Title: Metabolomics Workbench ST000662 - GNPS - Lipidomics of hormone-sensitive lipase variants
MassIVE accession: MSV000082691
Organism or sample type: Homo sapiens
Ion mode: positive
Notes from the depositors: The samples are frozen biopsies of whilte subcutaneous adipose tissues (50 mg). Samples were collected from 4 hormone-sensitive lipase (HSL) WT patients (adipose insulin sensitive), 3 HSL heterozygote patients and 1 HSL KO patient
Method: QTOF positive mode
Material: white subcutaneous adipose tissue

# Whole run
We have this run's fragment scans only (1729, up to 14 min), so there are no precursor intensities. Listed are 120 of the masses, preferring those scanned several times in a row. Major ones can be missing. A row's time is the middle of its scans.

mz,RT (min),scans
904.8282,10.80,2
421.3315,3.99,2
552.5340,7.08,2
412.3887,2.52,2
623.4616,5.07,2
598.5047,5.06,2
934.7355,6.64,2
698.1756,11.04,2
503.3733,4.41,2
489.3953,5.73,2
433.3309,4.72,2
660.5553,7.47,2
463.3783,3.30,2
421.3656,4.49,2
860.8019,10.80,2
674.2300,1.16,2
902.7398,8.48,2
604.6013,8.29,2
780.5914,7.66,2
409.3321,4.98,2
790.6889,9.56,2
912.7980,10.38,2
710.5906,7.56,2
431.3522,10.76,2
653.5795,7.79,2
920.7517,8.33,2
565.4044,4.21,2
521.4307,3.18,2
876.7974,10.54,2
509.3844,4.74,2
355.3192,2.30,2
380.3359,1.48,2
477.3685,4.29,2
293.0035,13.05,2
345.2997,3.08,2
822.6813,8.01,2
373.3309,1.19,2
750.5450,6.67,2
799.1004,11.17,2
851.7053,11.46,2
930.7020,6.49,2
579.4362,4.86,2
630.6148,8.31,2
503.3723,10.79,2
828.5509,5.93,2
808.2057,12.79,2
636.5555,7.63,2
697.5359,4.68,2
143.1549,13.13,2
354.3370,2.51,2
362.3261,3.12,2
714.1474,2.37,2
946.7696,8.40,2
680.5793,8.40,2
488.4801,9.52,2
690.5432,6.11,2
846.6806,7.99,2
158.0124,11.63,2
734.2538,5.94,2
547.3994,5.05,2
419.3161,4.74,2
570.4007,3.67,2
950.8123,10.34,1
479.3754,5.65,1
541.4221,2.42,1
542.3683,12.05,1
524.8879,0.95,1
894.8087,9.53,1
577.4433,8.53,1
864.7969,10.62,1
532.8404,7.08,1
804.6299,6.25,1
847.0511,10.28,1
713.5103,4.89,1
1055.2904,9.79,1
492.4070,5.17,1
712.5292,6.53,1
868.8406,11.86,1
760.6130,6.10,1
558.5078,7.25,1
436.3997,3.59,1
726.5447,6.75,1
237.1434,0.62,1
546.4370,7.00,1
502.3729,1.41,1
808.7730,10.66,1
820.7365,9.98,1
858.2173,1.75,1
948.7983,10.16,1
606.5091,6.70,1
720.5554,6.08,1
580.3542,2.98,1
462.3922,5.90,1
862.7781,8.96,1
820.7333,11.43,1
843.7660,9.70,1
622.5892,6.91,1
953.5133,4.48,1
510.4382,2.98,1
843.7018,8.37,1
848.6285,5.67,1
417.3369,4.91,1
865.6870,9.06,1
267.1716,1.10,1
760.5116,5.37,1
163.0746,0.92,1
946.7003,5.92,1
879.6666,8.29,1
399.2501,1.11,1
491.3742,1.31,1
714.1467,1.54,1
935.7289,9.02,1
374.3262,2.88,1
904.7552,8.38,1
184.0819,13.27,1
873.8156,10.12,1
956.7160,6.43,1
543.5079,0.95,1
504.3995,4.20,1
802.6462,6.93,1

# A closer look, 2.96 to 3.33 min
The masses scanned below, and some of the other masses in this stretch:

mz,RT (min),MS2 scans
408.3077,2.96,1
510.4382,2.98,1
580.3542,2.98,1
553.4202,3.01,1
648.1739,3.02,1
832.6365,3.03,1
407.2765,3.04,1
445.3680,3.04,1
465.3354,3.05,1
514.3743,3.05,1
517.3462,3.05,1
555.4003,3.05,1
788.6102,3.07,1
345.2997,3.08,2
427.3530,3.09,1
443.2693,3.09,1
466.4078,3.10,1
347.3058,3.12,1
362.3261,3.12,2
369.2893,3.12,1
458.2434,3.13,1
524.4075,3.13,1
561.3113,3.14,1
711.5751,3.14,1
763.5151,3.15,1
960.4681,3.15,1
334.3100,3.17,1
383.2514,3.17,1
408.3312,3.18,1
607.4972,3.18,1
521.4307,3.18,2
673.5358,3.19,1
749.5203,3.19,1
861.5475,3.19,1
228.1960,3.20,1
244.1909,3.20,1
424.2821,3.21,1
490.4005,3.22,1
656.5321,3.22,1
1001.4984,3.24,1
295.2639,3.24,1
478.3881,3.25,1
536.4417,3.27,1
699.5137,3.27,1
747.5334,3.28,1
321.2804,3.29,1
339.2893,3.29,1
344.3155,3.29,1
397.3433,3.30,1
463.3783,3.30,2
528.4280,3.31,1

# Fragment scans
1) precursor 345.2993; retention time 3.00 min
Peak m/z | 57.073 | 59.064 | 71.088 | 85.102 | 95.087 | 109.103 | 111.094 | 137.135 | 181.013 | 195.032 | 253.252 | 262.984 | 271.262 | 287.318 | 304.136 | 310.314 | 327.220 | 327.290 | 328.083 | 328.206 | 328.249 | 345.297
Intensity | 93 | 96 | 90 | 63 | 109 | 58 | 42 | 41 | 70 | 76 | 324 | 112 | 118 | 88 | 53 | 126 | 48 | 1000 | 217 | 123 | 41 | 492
A weak lead: MG 17:0, C20H40O4, [M+H]+. This scan alone may not settle the call. Estimated probability 0.56.
Peak formulas, by exact mass:
- m/z 345.297 C20H41O4+ precursor
- m/z 327.290 C20H39O3+ (H2O lost)
- m/z 271.262 C17H35O2+ (C3H6O2 lost)
- m/z 253.252 C17H33O+ (C3H8O3 lost)
- m/z 85.102 C6H13+

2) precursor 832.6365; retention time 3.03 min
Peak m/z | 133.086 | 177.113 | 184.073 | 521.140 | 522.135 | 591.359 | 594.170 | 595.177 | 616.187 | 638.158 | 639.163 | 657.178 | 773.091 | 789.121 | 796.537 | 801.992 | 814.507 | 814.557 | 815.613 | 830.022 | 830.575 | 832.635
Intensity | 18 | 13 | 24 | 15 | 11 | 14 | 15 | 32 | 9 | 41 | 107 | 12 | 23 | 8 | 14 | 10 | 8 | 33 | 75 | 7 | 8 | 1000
Losses from the precursor: NH3 to 815.613.

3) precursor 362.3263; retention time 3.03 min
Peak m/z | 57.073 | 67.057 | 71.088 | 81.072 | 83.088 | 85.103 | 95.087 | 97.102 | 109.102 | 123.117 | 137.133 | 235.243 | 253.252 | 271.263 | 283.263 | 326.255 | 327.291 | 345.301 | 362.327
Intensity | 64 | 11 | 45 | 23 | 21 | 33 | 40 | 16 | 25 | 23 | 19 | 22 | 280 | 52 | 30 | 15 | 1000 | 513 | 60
Comes out with scan 1, and together they fit one molecule, C20H40O4, as [M+H]+ there and [M+NH4]+ here. Probably MG 17:0, C20H40O4, as [M+NH4]+. Estimated probability 0.83.
Peak formulas, by exact mass:
- m/z 362.327 C20H44NO4+ precursor
- m/z 345.301 C20H41O4+ (NH3 lost)
- m/z 327.291 C20H39O3+ (H2O + NH3 lost)
- m/z 271.263 C17H35O2+ (C3H9NO2 lost)
- m/z 253.252 C17H33O+

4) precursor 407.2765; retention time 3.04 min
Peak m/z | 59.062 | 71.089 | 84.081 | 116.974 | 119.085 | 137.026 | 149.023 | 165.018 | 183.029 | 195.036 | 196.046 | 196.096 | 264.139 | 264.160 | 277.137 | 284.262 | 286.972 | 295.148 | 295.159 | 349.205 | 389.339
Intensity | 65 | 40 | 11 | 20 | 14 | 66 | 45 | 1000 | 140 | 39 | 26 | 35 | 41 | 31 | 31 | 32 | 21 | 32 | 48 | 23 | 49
Tentative composition C24H39O5+. Estimated probability 0.76. Likely class: Benzene and substituted derivatives.
Structure candidates for C24H38O5 [M+H]+, most likely first:
- bis(2-ethylhexyl) 4-hydroxybenzene-1,2-dicarboxylate, CCCCC(CC)COC(=O)c1ccc(O)cc1C(=O)OCC(CC)CCCC, p=10%
- dioctan-3-yl 3-hydroxybenzene-1,2-dicarboxylate, CCCCCC(CC)OC(=O)c1cccc(O)c1C(=O)OC(CC)CCCCC, p=8%
- dioctyl 4-hydroxybenzene-1,3-dicarboxylate, CCCCCCCCOC(=O)c1ccc(O)c(C(=O)OCCCCCCCC)c1, p=4%
- something else, p=78%
Peak formulas, by exact mass:
- m/z 183.029 C8H7O5+
- m/z 165.018 C8H5O4+
- m/z 149.023 C8H5O3+

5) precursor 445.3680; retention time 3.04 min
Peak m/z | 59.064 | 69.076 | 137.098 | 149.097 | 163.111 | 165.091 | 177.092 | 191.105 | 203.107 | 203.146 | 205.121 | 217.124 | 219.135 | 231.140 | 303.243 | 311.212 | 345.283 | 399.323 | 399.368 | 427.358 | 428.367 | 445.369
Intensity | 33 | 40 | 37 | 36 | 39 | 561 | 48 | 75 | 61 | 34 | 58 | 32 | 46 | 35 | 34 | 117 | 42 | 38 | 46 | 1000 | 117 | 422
Ion formula C29H49O3+; adduct and structure open. Estimated probability 1.00.
Structure candidates for C29H48O3 [M+H]+, most likely first:
- Cc1c(C)c2c(c(C)c1O)CCC(C)(CCCC(C)CCCC(C)CCCC(C)C=O)O2 (in silico), p=9%
- CC(C)=CCCC(C)CCCC(C)CCCC(C)(O)CCC1=C(C)C(=O)C(C)=C(C)C1=O, p=3%
- something else, p=88%
Peak formulas, by exact mass:
- m/z 445.369 C29H49O3+ precursor
- m/z 428.367 C29H48O2+•
- m/z 427.358 C29H47O2+ (H2O lost)
- m/z 203.107 C13H15O2+
- m/z 177.092 C11H13O2+
- m/z 165.091 C10H13O2+

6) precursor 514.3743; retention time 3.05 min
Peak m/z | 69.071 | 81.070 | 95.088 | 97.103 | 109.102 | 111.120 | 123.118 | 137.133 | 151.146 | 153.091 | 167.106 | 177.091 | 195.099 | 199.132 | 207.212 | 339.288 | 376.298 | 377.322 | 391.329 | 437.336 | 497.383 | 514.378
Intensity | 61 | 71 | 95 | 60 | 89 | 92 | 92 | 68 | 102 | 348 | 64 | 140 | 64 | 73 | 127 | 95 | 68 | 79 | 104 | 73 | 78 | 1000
Fragments with one fitting formula: 137.133 C10H17+, 123.118 C9H15+, 109.102 C8H13+, 81.070 C6H9+.

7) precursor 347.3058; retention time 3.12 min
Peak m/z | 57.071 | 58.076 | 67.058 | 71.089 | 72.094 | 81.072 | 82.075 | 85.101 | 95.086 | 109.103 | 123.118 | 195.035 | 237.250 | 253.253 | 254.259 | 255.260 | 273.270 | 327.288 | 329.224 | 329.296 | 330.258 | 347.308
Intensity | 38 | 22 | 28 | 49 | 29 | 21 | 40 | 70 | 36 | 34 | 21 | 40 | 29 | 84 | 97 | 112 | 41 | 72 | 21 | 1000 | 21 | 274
Tentative composition C20H41O4+. The selected precursor is its M+2 isotope peak.

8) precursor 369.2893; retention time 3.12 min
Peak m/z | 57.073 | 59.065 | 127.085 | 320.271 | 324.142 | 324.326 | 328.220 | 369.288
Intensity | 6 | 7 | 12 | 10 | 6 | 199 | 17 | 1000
Tentative composition C20H43NaO2P+. Another ion of the same compound would help confirm this.

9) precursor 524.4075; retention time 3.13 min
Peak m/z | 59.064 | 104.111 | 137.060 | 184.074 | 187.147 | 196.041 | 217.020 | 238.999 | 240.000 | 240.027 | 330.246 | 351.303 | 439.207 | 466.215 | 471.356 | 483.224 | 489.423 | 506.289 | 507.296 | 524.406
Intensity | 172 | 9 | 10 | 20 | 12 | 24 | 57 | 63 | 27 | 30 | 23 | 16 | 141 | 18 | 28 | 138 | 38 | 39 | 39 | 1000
Tentative composition C27H59NO6P+.

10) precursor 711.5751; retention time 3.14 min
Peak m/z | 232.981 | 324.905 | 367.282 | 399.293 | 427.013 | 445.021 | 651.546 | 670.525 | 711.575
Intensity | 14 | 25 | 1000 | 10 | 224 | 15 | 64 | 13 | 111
Elutes with scan 3, and the two masses fit one molecule, C20H40O4, as [M+NH4]+ there and [2M+Na]+ here. The ion is then C40H80NaO8+.
Peak formulas, by exact mass:
- m/z 711.575 C40H80NaO8+ precursor
- m/z 367.282 C20H40NaO4+

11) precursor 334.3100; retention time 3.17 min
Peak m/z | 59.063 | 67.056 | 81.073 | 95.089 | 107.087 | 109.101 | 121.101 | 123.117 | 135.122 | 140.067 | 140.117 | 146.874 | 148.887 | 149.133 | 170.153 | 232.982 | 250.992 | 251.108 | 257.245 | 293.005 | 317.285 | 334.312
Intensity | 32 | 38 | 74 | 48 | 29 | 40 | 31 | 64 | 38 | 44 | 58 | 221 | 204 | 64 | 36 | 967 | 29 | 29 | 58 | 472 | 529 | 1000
Tentative composition C22H40NO+. Much of the strong signal is not assigned to this ion.

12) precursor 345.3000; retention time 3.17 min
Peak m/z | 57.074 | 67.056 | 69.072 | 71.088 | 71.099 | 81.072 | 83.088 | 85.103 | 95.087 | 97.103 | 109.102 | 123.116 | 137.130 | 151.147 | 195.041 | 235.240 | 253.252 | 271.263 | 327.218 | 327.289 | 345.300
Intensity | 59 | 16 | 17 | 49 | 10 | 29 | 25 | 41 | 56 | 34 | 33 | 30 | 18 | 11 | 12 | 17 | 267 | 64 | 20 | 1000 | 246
Elutes with scan 3, and together they fit one molecule, C20H40O4, as [M+NH4]+ there and [M+H]+ here. A weak lead: MG 17:0, C20H40O4, [M+H]+. Estimated probability 0.62.
Peak formulas, by exact mass:
- m/z 345.300 C20H41O4+ precursor
- m/z 327.289 C20H39O3+ (H2O lost)
- m/z 271.263 C17H35O2+ (C3H6O2 lost)
- m/z 253.252 C17H33O+ (C3H8O3 lost)
- m/z 95.087 C7H11+

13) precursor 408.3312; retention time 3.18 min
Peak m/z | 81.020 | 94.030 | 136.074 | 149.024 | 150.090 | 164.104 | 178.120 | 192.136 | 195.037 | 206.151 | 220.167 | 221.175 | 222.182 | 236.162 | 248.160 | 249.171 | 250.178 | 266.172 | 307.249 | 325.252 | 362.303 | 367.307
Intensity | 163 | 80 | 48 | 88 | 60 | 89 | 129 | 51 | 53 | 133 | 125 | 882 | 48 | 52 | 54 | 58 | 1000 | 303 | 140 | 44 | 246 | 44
Fragments with one fitting formula: 94.030 C5H4NO+. Tentative formulas, best first: C21H46NO6+, score 0.28.

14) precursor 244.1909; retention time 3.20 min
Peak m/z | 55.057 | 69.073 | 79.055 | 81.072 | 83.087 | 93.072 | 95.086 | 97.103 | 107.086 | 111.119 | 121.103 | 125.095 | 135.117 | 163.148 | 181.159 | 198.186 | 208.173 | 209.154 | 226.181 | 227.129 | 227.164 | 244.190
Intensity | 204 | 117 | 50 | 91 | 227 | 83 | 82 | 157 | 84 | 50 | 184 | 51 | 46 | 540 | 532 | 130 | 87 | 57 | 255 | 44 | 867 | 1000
Ion formula C13H26NO3+; adduct and structure open. Estimated probability 1.00. Likely class: Fatty Acyls.
Structure candidates for C13H25NO3 [M+H]+, most likely first:
- 13-amino-13-oxotridecanoic acid, NC(=O)CCCCCCCCCCCC(=O)O (in silico), p=11%
- something else, p=89%
Peak formulas, by exact mass:
- m/z 244.190 C13H26NO3+ precursor
- m/z 227.164 C13H23O3+ (NH3 lost)
- m/z 226.181 C13H24NO2+ (H2O lost)
- m/z 209.154 C13H21O2+ (H2O + NH3 lost)
- m/z 198.186 C12H24NO+ (CH2O2 lost)
- m/z 181.159 C12H21O+ (CH5NO2 lost)
- m/z 163.148 C12H19+
- m/z 135.117 C10H15+
- m/z 125.095 C8H13O+
- m/z 107.086 C8H11+
- m/z 95.086 C7H11+
- m/z 79.055 C6H7+

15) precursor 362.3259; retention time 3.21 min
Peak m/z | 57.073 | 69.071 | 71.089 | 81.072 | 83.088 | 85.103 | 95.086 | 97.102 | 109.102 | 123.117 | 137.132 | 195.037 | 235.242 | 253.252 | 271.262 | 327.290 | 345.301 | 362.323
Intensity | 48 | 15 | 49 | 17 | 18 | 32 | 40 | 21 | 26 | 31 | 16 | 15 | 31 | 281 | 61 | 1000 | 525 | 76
This mass peaks at the same time as that of scan 1, and together they fit one molecule, C20H40O4, as [M+H]+ there and [M+NH4]+ here. Probably MG 17:0, C20H40O4, as [M+NH4]+. Estimated probability 0.83.
Peak formulas, by exact mass:
- m/z 362.323 C20H44NO4+ precursor
- m/z 345.301 C20H41O4+ (NH3 lost)
- m/z 327.290 C20H39O3+ (H2O + NH3 lost)
- m/z 253.252 C17H33O+
- m/z 95.086 C7H11+

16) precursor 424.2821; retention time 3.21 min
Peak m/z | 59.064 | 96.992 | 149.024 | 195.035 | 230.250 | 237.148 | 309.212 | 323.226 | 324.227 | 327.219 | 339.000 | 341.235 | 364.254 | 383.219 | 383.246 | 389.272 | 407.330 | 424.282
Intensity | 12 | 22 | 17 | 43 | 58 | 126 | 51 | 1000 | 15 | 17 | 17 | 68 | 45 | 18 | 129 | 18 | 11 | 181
Tentative formulas, best first: C27H38NO3+, score 0.60. If right, neutral C27H37NO3, [M+H]+.

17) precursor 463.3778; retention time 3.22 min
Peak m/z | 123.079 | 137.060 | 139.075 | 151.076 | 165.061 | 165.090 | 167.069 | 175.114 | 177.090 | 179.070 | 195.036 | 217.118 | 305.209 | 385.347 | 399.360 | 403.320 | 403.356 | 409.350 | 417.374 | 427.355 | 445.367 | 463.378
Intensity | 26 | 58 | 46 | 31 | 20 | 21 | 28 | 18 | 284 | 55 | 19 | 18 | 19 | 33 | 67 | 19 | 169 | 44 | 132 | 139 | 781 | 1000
Ion C29H51O4+, likely [M+H]+ of C29H50O4; structure open. Estimated probability 0.86.
Structure candidates for C29H50O4 [M+H]+, most likely first:
- CC1=C(C)C(=O)C2(CCC(C)(O)CCCC(C)CCCC(C)CCCC(C)C)OC2(C)C1=O, p=12%
- Alpha-Tocospiro A, CC(=O)C1(O)C(C)=C(C)C(=O)C12CCC(C)(CCCC(C)CCCC(C)CCCC(C)C)O2, p=11%
- CC1=C(CCC(C)(O)CCCC(C)CCCC(C)CCCC(C)C)C(=O)C2(C)OC2(C)C1=O, p=11%
- CC(=O)C12OC(C)(CCCC(C)CCCC(C)CCCC(C)C)CCC1(O)C(=O)C(C)=C2C, p=5%
- CC1=C2CCC(C)(CCCC(C)CCCC(C)CCCC(C)C)OC23OC3(C)C(C)(O)C1=O, p=3%
- something else, p=58%
Peak formulas, by exact mass:
- m/z 463.378 C29H51O4+ precursor
- m/z 445.367 C29H49O3+ (H2O lost)
- m/z 427.355 C29H47O2+ (2 H2O lost)
- m/z 417.374 C28H49O2+ (CH2O2 lost)
- m/z 409.350 C29H45O+ (3 H2O lost)
- m/z 403.356 C27H47O2+ (C2H4O2 lost)
- m/z 399.360 C28H47O+ (CH2O2 + H2O lost)
- m/z 385.347 C27H45O+ (C2H6O3 lost)
- m/z 179.070 C10H11O3+
- m/z 177.090 C11H13O2+
- m/z 139.075 C8H11O2+
- m/z 137.060 C8H9O2+

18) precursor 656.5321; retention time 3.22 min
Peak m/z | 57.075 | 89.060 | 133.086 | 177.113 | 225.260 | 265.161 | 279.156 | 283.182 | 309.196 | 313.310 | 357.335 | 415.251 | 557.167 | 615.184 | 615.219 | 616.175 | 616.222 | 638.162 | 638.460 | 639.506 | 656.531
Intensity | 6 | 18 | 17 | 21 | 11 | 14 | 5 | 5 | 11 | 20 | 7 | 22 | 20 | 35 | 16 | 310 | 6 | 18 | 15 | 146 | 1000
Losses from the precursor: NH3 to 639.506. Fragments with one fitting formula: 89.060 C4H9O2+.

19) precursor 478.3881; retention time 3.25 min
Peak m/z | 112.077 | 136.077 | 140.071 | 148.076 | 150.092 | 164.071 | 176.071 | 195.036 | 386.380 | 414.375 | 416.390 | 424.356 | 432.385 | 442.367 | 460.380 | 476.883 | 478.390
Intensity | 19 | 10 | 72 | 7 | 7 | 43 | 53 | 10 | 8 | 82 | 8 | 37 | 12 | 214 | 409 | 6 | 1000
Ion formula C29H52NO4+; adduct and structure open. Estimated probability 0.99.
Peak formulas, by exact mass:
- m/z 478.390 C29H52NO4+ precursor
- m/z 460.380 C29H50NO3+ (H2O lost)
- m/z 442.367 C29H48NO2+ (2 H2O lost)
- m/z 424.356 C29H46NO+ (3 H2O lost)
- m/z 414.375 C28H48NO+ (CH2O2 + H2O lost)
- m/z 176.071 C10H10NO2+
- m/z 164.071 C9H10NO2+
- m/z 140.071 C7H10NO2+

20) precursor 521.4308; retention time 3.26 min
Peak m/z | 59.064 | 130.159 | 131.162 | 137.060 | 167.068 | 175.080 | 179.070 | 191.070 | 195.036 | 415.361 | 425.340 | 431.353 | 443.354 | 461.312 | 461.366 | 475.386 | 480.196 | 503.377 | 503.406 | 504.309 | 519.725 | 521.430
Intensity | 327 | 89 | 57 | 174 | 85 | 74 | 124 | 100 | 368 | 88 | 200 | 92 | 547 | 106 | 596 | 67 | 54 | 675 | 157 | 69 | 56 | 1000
Fragments with one fitting formula: 130.159 C8H20N+.

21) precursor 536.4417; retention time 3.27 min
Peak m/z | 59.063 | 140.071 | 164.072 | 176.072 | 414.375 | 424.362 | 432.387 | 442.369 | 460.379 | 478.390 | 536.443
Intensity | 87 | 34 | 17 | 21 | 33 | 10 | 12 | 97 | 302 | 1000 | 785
Tentative formulas, best first: C31H58N3O4+, score 0.28.

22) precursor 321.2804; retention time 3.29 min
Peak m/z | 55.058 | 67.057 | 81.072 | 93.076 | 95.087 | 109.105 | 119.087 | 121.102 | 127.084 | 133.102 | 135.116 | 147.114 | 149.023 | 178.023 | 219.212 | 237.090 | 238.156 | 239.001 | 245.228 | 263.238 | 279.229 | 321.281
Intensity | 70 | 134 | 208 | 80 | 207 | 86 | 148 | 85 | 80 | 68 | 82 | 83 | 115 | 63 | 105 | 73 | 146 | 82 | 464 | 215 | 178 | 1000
Tentative composition C21H37O2+. Another ion of the same compound would help confirm this.

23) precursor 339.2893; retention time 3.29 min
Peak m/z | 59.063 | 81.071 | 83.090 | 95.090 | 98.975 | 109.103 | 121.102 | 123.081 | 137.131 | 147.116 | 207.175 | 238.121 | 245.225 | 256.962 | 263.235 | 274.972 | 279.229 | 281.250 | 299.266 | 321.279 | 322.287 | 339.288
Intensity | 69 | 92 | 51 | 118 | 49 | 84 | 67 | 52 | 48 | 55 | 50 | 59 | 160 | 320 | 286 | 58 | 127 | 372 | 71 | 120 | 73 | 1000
Ion formula C21H39O3+; adduct and structure open.

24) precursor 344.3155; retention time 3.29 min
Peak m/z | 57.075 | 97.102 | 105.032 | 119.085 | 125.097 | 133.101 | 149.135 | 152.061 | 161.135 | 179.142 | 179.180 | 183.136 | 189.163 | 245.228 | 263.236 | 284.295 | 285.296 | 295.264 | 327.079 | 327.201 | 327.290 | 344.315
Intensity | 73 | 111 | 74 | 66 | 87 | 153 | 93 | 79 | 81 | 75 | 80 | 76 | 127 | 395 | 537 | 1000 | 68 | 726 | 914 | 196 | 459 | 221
Ion formula C20H42NO3+; adduct and structure open. Estimated probability 0.99. Likely class: Fatty Acyls.
Peak formulas, by exact mass:
- m/z 344.315 C20H42NO3+ precursor
- m/z 327.290 C20H39O3+ (NH3 lost)
- m/z 295.264 C19H35O2+
- m/z 284.295 C18H38NO+ (C2H4O2 lost)
- m/z 263.236 C18H31O+
- m/z 245.228 C18H29+
- m/z 189.163 C14H21+
- m/z 179.180 C13H23+
- m/z 179.142 C12H19O+
- m/z 133.101 C10H13+
- m/z 125.097 C8H13O+
- m/z 97.102 C7H13+

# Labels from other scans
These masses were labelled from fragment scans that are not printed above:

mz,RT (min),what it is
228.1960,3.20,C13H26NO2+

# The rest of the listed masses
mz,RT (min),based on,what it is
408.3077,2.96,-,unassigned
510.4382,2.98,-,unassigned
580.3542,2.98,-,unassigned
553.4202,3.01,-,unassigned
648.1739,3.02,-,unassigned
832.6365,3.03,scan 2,unassigned
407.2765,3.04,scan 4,tentatively C24H39O5+
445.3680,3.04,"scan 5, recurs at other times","C29H49O3+ (perhaps background, or a peak's tail)"
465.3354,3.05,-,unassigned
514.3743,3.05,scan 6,unassigned
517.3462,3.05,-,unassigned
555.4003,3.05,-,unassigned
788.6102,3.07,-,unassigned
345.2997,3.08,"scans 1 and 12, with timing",probably [M+H]+ of the molecule that gives 362.3261 (likely MG 17:0)
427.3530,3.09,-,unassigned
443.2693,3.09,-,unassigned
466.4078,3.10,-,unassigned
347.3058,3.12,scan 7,perhaps an isotope peak of C20H41O4+
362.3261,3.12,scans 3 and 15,"likely MG 17:0, C20H40O4 [M+NH4]+"
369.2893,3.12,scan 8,tentatively C20H43NaO2P+
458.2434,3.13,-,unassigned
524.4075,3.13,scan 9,tentatively C27H59NO6P+
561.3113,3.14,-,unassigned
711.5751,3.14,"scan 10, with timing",probably [2M+Na]+ of the molecule that gives 362.3261 (likely MG 17:0)
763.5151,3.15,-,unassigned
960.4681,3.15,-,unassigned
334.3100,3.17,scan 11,tentatively C22H40NO+ (the spectrum may be mixed)
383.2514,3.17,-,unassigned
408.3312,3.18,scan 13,unassigned
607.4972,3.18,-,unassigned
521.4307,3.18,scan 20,unassigned
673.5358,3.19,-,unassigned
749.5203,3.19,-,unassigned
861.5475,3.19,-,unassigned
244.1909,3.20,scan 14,C13H26NO3+
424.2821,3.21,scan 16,unassigned
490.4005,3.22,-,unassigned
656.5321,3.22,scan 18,unassigned
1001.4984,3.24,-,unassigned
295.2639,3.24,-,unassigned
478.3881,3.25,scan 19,C29H52NO4+
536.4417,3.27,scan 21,unassigned
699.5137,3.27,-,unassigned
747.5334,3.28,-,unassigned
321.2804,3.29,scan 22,tentatively C21H37O2+
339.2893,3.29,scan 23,probably C21H39O3+
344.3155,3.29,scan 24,C20H42NO3+
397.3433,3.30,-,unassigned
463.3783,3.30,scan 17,probably C29H50O4 [M+H]+
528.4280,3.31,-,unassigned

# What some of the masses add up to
- At 3.12 min, 3 masses probably come from one molecule, likely MG 17:0 (C20H40O4): 362.3261 [M+NH4]+, 345.2997 [M+H]+ and 711.5751 [2M+Na]+.